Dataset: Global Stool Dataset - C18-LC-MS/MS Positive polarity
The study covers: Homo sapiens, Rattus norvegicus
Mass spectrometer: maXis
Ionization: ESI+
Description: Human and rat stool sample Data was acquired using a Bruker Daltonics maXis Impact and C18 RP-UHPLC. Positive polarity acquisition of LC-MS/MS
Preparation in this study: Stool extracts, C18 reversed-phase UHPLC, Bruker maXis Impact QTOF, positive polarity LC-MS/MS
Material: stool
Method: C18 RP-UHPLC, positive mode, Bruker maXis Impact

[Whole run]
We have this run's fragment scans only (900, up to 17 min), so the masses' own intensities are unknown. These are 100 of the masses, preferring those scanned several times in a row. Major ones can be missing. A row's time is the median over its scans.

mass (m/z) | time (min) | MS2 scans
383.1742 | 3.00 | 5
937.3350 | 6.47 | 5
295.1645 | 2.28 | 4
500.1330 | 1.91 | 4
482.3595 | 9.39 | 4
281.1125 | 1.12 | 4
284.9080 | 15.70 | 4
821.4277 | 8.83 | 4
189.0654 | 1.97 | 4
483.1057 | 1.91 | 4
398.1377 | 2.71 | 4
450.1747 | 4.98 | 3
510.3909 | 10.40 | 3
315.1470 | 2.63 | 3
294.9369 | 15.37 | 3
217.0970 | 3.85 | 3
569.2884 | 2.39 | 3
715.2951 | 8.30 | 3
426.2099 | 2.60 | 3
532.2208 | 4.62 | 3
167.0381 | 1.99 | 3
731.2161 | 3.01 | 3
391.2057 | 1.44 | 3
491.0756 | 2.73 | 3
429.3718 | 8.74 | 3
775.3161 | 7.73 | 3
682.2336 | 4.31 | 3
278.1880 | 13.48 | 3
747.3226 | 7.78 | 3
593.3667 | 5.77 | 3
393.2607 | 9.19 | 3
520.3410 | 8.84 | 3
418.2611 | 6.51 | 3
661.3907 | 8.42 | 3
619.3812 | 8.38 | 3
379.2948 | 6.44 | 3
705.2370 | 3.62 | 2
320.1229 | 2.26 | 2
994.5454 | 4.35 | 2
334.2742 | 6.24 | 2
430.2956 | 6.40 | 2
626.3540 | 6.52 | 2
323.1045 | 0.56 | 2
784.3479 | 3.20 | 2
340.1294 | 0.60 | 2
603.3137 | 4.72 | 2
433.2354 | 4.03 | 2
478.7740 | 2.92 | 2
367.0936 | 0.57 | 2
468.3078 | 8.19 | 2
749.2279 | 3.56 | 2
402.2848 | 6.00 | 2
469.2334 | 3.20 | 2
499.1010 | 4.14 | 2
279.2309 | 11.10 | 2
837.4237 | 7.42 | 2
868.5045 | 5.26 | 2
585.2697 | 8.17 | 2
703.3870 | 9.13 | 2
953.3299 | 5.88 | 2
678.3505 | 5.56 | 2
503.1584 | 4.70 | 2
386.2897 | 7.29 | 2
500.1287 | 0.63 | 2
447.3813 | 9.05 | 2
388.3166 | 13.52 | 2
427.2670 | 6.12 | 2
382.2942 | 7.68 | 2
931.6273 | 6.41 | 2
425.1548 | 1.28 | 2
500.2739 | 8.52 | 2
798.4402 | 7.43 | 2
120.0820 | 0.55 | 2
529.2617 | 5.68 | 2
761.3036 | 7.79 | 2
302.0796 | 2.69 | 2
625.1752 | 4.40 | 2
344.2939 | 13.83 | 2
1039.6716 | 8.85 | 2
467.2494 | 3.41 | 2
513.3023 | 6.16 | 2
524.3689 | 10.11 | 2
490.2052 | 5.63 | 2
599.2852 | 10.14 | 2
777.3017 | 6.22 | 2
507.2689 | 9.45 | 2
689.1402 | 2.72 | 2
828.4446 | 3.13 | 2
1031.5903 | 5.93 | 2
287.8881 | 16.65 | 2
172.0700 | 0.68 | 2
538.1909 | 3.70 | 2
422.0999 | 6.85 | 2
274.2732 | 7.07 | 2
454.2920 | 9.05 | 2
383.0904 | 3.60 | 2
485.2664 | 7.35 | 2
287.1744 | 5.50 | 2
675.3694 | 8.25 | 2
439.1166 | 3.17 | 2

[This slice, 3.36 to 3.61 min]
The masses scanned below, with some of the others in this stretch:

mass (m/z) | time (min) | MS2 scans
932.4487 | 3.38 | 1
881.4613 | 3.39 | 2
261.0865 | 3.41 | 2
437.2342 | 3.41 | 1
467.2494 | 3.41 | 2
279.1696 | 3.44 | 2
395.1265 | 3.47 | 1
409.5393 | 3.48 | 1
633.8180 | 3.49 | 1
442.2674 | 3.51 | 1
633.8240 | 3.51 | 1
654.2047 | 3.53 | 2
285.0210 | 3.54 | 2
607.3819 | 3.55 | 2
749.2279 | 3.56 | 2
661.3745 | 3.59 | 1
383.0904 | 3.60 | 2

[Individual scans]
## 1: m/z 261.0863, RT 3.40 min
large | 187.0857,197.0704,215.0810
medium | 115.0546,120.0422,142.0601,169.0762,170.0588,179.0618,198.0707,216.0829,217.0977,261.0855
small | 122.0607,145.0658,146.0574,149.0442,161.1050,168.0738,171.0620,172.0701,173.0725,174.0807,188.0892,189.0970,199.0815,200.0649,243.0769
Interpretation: C13H13N2O4+; most likely C13H12N2O4 as [M+H]+. No structure assigned. Estimated probability 0.91.
Possible structures for C13H12N2O4 [M+H]+ (probability):
  O=C(O)C1CC2=C3CC=CC=C3N=C2C(C(=O)O)N1 (0.12)
  2-[(2-oxo-1H-quinoline-4-carbonyl)amino]propanoic acid, CC(NC(=O)c1cc(=O)[nH]c2ccccc12)C(=O)O (0.06)
  O=C(O)C1CCC2C(=O)Nc3ccccc3C(=O)N12 (in silico) (0.06)
  none of these (0.76)
Peak assignments:
  261.0855 C13H13N2O4+ (precursor)
  215.0810 C12H11N2O2+
  197.0704 C12H9N2O+
  187.0857 C11H11N2O+
  170.0588 C11H8NO+
  169.0762 C11H9N2+
  115.0546 C9H7+

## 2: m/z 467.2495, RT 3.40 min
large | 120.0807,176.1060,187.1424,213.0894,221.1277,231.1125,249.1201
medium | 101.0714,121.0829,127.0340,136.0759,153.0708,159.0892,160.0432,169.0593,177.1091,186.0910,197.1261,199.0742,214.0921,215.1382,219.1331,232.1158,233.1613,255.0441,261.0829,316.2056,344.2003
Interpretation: C22H35N4O7+; most likely C22H34N4O7 as [M+H]+. No structure assigned. Estimated probability 0.93. Likely class: Polypeptides.
Possible structures for C22H34N4O7 [M+H]+ (probability):
  CC(C)CC(NC(=O)C(NC(=O)C(N)Cc1ccccc1)C(C)O)C(=O)NC(CO)C(=O)O (in silico) (0.16)
  CCC(C)C(NC(=O)C(NC(=O)C(N)Cc1ccccc1)C(C)O)C(=O)NC(CO)C(=O)O (in silico) (0.07)
  none of these (0.77)
Peak assignments:
  261.0829 C8H13N4O6+
  231.1125 C13H15N2O2+
  221.1277 C12H17N2O2+
  219.1331 C9H19N2O4+
  215.1382 C10H19N2O3+
  213.0894 C14H13O2+
  199.0742 C13H11O2+
  187.1424 C9H19N2O2+
  186.0910 C12H12NO+
  176.1060 C11H14NO+
  169.0593 C7H9N2O3+
  136.0759 C8H10NO+
  120.0807 C8H10N+
  101.0714 C4H9N2O+

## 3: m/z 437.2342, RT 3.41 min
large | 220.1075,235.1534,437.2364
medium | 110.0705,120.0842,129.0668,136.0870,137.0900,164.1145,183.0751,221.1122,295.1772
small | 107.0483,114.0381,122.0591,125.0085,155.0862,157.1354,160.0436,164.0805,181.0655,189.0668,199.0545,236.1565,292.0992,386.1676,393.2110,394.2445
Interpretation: Tentatively Nonaethylene glycol, OCCOCCOCCOCCOCCOCCOCCOCCOCCO or a related isomer (C18H38O10, [M+Na]+). Another ion of the same compound would help confirm this. Estimated probability 0.65.
Peak assignments:
  437.2364 C18H38NaO10+ (precursor)
  235.1534 C11H23O5+
  220.1075 C13H16O3+•
  136.0870 C9H12O+•
  107.0483 C7H7O+

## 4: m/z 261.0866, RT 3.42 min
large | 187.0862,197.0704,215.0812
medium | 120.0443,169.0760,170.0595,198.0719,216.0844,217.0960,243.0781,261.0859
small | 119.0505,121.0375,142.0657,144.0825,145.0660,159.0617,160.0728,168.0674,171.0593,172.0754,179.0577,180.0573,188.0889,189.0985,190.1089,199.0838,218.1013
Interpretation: C13H13N2O4+; most likely C13H12N2O4 as [M+H]+. No structure assigned. Estimated probability 0.92.
Possible structures for C13H12N2O4 [M+H]+ (probability):
  O=C(O)C1CC2=C3CC=CC=C3N=C2C(C(=O)O)N1 (0.12)
  2-[(2-oxo-1H-quinoline-4-carbonyl)amino]propanoic acid, CC(NC(=O)c1cc(=O)[nH]c2ccccc12)C(=O)O (0.06)
  O=C(O)C1CCC2C(=O)Nc3ccccc3C(=O)N12 (in silico) (0.06)
  none of these (0.76)
Peak assignments:
  261.0859 C13H13N2O4+ (precursor)
  217.0960 C12H13N2O2+
  215.0812 C12H11N2O2+
  197.0704 C12H9N2O+
  187.0862 C11H11N2O+
  170.0595 C11H8NO+
  169.0760 C11H9N2+
  120.0443 C7H6NO+

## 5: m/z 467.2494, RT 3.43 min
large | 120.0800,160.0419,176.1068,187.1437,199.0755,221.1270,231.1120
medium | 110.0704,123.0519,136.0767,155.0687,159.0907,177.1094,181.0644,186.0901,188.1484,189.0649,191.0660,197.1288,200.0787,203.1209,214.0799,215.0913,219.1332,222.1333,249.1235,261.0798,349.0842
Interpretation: Tentative composition C22H35N4O7+. Estimated probability 0.53.
Peak assignments:
  249.1235 C13H17N2O3+
  231.1120 C13H15N2O2+
  221.1270 C12H17N2O2+
  219.1332 C9H19N2O4+
  199.0755 C13H11O2+
  197.1288 C10H17N2O2+
  191.0660 C6H11N2O5+
  189.0649 C10H9N2O2+
  187.1437 C9H19N2O2+
  186.0901 C12H12NO+
  181.0644 C13H9O+
  176.1068 C11H14NO+
  159.0907 C10H11N2+
  155.0687 C6H9N3O2+•
  120.0800 C8H10N+
  110.0704 C5H8N3+

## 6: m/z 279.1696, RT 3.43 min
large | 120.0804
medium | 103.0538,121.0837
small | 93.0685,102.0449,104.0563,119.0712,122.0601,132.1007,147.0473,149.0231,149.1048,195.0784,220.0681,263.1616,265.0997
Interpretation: Tentatively 2-[[(2S)-2-amino-3-phenylpropanoyl]amino]hexanoic acid, CCCCC(NC(=O)C(N)Cc1ccccc1)C(=O)O or a related isomer (C15H22N2O3, [M+H]+). Estimated probability 0.52. Likely class: Carboxylic acids and derivatives.
Peak assignments:
  120.0804 C8H10N+
  103.0538 C8H7+

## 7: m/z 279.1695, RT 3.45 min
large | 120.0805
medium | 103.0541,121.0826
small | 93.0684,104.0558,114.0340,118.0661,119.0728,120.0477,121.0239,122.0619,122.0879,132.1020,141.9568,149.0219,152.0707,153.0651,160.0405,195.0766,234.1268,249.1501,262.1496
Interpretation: Tentatively 2-[[(2S)-2-amino-3-phenylpropanoyl]amino]hexanoic acid, CCCCC(NC(=O)C(N)Cc1ccccc1)C(=O)O or a related isomer (C15H22N2O3, [M+H]+). Estimated probability 0.52. Likely class: Carboxylic acids and derivatives.
Peak assignments:
  120.0805 C8H10N+
  103.0541 C8H7+

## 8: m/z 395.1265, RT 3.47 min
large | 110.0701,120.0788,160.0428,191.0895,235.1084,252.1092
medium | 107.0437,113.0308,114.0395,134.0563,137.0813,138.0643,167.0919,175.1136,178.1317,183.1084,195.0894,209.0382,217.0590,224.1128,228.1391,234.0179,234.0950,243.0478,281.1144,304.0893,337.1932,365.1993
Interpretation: Low-mass fragments fit 110.0701 C5H8N3+. Often a marker: 110.0701 (histidine immonium); isomers are possible. No confident formula. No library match.

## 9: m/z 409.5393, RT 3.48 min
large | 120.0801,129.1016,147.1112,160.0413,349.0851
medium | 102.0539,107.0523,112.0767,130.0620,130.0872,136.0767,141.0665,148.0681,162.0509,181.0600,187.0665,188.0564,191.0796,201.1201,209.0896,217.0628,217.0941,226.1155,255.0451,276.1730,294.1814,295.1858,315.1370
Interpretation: Low-mass fragments fit 120.0801 C8H10N+, 102.0539 C4H8NO2+. Often a marker: 120.0801 (phenylalanine immonium); isomers are possible. No confident formula. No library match.

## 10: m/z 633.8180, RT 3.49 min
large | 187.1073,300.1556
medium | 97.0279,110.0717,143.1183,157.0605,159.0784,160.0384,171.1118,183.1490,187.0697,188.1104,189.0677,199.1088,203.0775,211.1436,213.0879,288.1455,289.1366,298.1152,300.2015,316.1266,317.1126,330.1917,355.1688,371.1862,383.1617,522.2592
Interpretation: Low-mass fragments fit 157.0605 C6H9N2O3+. No confident formula. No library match.

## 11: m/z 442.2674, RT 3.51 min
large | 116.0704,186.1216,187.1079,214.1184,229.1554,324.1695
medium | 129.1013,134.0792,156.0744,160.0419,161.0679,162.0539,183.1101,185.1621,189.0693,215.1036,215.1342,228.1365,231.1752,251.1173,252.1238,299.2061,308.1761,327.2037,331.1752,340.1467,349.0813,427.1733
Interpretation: Tentative composition C25H36N3O4+. This scan alone may not settle the call. Estimated probability 0.53.
Peak assignments:
  331.1752 C19H25NO4+•
  324.1695 C19H22N3O2+
  252.1238 C16H16N2O+•
  251.1173 C16H15N2O+
  229.1554 C14H19N3+•
  228.1365 C15H18NO+
  215.1036 C12H13N3O+•
  214.1184 C9H16N3O3+
  189.0693 C15H9+
  187.1079 C8H15N2O3+
  162.0539 C9H8NO2+
  129.1013 C6H13N2O+
  116.0704 C5H10NO2+

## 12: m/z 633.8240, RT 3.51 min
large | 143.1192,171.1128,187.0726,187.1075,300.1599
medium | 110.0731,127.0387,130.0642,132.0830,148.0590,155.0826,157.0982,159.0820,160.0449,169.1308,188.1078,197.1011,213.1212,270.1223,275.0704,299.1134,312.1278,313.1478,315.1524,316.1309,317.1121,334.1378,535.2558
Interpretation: Low-mass fragments fit 130.0642 C9H8N+, 127.0387 C6H7O3+. Often a marker: 130.0642 (indole methylene); isomers are possible. No confident formula. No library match.

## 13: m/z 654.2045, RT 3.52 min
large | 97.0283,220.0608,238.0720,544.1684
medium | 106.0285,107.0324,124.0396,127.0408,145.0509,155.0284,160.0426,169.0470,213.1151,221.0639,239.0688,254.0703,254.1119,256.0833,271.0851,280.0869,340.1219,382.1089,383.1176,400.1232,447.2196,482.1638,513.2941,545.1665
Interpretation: Tentative composition C29H36NO16+. Estimated probability 0.59.
Peak assignments:
  482.1638 C22H28NO11+
  400.1232 C17H22NO10+
  383.1176 C14H23O12+
  340.1219 C12H22NO10+
  254.0703 C19H10O+•
  239.0688 C15H11O3+
  220.0608 C11H10NO4+
  145.0509 C9H7NO+•
  127.0408 C9H5N+•
  124.0396 C6H6NO2+
  106.0285 C6H4NO+
  97.0283 C5H5O2+

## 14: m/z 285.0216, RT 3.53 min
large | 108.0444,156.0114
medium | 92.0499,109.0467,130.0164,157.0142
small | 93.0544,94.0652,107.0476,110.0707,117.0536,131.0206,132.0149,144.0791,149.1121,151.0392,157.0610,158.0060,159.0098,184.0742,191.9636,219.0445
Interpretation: Likely Sulfachloropyridazine, Nc1ccc(S(=O)(=O)Nc2ccc(Cl)nn2)cc1 (C10H9ClN4O2S, [M+H]+). Estimated probability 0.90. Likely class: Benzene and substituted derivatives.
Possible structures for C10H9ClN4O2S [M+H]+ (probability):
  Sulfachloropyridazine, Nc1ccc(S(=O)(=O)Nc2ccc(Cl)nn2)cc1 (0.90)
  Sulfaclozine, Nc1ccc(S(=O)(=O)Nc2cncc(Cl)n2)cc1 (0.04)
  none of these (0.06)
Peak assignments:
  156.0114 C6H6NO2S+ (piece *S(=O)(=O)c1ccc(N)cc1)
  130.0164 C4H5ClN3+ (piece *Nc1ccc(Cl)nn1)
  108.0444 C6H6NO+
  92.0499 C6H6N+ (piece *c1ccc(N)cc1)

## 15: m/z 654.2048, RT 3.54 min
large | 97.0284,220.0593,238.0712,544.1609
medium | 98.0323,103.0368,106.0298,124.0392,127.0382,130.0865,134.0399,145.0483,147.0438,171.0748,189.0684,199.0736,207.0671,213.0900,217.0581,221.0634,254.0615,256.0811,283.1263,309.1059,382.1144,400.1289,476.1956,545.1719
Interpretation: Tentative composition C29H36NO16+. Estimated probability 0.59.
Peak assignments:
  545.1719 C23H31NO14+•
  256.0811 C11H14NO6+
  238.0712 C11H12NO5+
  220.0593 C11H10NO4+
  213.0900 C14H13O2+
  207.0671 C14H9NO+•
  199.0736 C13H11O2+
  189.0684 C15H9+
  147.0438 C9H7O2+
  145.0483 C6H9O4+
  130.0865 C6H12NO2+
  127.0382 C6H7O3+
  124.0392 C6H6NO2+
  97.0284 C5H5O2+

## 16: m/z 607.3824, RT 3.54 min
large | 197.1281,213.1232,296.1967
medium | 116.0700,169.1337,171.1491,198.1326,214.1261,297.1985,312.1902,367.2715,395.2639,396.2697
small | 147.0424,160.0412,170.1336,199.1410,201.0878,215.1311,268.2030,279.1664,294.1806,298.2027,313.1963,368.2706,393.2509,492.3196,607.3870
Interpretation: Tentatively CC(C)C(NC(=O)C1CCCN1)C(=O)NC(C(=O)NC(C(=O)N1CCCC1C(=O)N1CCCC1C(=O)O)C(C)C)C(C)C or a related isomer (C30H50N6O7, [M+H]+). Estimated probability 0.64.
Peak assignments:
  395.2639 C20H35N4O4+
  312.1902 C15H26N3O4+
  296.1967 C15H26N3O3+
  213.1232 C10H17N2O3+
  197.1281 C10H17N2O2+
  171.1491 C9H19N2O+
  169.1337 C9H17N2O+
  116.0700 C5H10NO2+

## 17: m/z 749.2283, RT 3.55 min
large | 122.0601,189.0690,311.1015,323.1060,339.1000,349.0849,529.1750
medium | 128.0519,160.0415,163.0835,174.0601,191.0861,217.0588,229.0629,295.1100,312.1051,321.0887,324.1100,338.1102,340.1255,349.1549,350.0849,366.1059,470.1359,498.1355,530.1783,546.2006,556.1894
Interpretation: C32H41N6O11S2+; most likely C32H40N6O11S2 as [M+H]+. No structure assigned. Estimated probability 0.88.
Possible structures for C32H40N6O11S2 [M+H]+ (probability):
  CC1(C)SC(C(NC(=O)C(NC(=O)C(NC(=O)C(N)c2ccc(O)cc2)C2NC(C(=O)O)C(C)(C)S2)c2ccc(O)cc2)C(=O)O)NC1C(=O)O (0.35)
  CC1(C)SC(CNC(=O)C(NC(=O)C(NC(=O)C(NC(=O)O)c2ccc(O)cc2)C2NC(C(=O)O)C(C)(C)S2)c2ccc(O)cc2)NC1C(=O)O (in silico) (0.06)
  CC1(C)SC(CN(C(=O)O)C(=O)C(NC(=O)C(NC(=O)C(N)c2ccc(O)cc2)C2NC(C(=O)O)C(C)(C)S2)c2ccc(O)cc2)NC1C(=O)O (in silico) (0.03)
  none of these (0.56)
Peak assignments:
  160.0415 C6H10NO2S+
  128.0519 C6H10NS+
  122.0601 C7H8NO+

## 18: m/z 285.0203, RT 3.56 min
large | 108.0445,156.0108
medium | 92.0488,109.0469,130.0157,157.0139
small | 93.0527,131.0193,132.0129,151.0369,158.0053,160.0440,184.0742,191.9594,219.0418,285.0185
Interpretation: Likely Sulfachloropyridazine, Nc1ccc(S(=O)(=O)Nc2ccc(Cl)nn2)cc1 (C10H9ClN4O2S, [M+H]+). Estimated probability 0.90. Likely class: Benzene and substituted derivatives.
Possible structures for C10H9ClN4O2S [M+H]+ (probability):
  Sulfachloropyridazine, Nc1ccc(S(=O)(=O)Nc2ccc(Cl)nn2)cc1 (0.90)
  Sulfaclozine, Nc1ccc(S(=O)(=O)Nc2cncc(Cl)n2)cc1 (0.04)
  none of these (0.06)
Peak assignments:
  285.0185 C10H10ClN4O2S+ (precursor)
  156.0108 C6H6NO2S+ (piece *S(=O)(=O)c1ccc(N)cc1)
  130.0157 C4H5ClN3+ (piece *Nc1ccc(Cl)nn1)
  108.0445 C6H6NO+
  92.0488 C6H6N+ (piece *c1ccc(N)cc1)

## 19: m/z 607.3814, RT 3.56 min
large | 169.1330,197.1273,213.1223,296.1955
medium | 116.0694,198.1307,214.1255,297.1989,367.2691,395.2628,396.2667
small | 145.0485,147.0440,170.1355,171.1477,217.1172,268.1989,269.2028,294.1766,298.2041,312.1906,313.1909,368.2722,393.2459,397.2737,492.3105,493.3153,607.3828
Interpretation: Tentatively CC(C)C(NC(=O)C1CCCN1)C(=O)NC(C(=O)NC(C(=O)N1CCCC1C(=O)N1CCCC1C(=O)O)C(C)C)C(C)C or a related isomer (C30H50N6O7, [M+H]+). Estimated probability 0.64. Likely class: Polypeptides.
Peak assignments:
  607.3828 C30H51N6O7+ (precursor)
  395.2628 C20H35N4O4+
  312.1906 C15H26N3O4+
  296.1955 C15H26N3O3+
  213.1223 C10H17N2O3+
  197.1273 C10H17N2O2+
  169.1330 C9H17N2O+
  116.0694 C5H10NO2+

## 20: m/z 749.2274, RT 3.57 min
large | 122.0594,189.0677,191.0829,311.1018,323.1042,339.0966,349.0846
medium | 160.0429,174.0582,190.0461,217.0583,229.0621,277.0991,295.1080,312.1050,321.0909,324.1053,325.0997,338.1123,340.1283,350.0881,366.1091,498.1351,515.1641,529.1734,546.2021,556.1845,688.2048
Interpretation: C32H41N6O11S2+; most likely C32H40N6O11S2 as [M+H]+. No structure assigned. Estimated probability 0.89.
Possible structures for C32H40N6O11S2 [M+H]+ (probability):
  CC1(C)SC(C(NC(=O)C(NC(=O)C(NC(=O)C(N)c2ccc(O)cc2)C2NC(C(=O)O)C(C)(C)S2)c2ccc(O)cc2)C(=O)O)NC1C(=O)O (0.35)
  CC1(C)SC(CNC(=O)C(NC(=O)C(NC(=O)C(NC(=O)O)c2ccc(O)cc2)C2NC(C(=O)O)C(C)(C)S2)c2ccc(O)cc2)NC1C(=O)O (in silico) (0.06)
  CC1(C)SC(CN(C(=O)O)C(=O)C(NC(=O)C(NC(=O)C(N)c2ccc(O)cc2)C2NC(C(=O)O)C(C)(C)S2)c2ccc(O)cc2)NC1C(=O)O (in silico) (0.03)
  none of these (0.56)
Peak assignments:
  688.2048 C31H38N5O9S2+
  295.1080 C17H15N2O3+
  189.0677 C7H13N2O2S+
  174.0582 C7H12NO2S+
  160.0429 C6H10NO2S+
  122.0594 C7H8NO+

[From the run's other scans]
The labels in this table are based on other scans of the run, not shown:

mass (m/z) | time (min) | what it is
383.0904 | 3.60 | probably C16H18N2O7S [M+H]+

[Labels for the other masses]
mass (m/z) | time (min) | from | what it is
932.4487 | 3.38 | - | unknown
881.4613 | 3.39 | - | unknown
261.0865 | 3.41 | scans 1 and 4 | probably C13H12N2O4 [M+H]+
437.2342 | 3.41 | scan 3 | tentatively Nonaethylene glycol or an isomer, C18H38O10 [M+Na]+, usually a lab contaminant
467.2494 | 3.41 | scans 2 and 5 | probably C22H34N4O7 [M+H]+
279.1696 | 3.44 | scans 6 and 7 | tentatively 2-[[(2S)-2-amino-3-phenylpropanoyl]amino]hexanoic acid or an isomer, C15H22N2O3 [M+H]+
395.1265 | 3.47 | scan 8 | unknown
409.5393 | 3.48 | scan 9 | unknown
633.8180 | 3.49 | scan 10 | unknown
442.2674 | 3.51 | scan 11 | tentatively C25H36N3O4+
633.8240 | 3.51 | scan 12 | unknown
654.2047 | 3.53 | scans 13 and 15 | tentatively C29H36NO16+
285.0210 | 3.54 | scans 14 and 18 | likely Sulfachloropyridazine, C10H9ClN4O2S [M+H]+, often an added standard
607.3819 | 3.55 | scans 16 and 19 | tentatively CC(C)C(NC(=O)C1CCCN1)C(=O)NC(C(=O)NC(C(=O)N1CCCC1C(=O)N1CCCC1C(=O)O)C(C)C)C(C)C or an isomer, C30H50N6O7 [M+H]+
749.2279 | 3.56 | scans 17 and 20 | probably C32H40N6O11S2 [M+H]+
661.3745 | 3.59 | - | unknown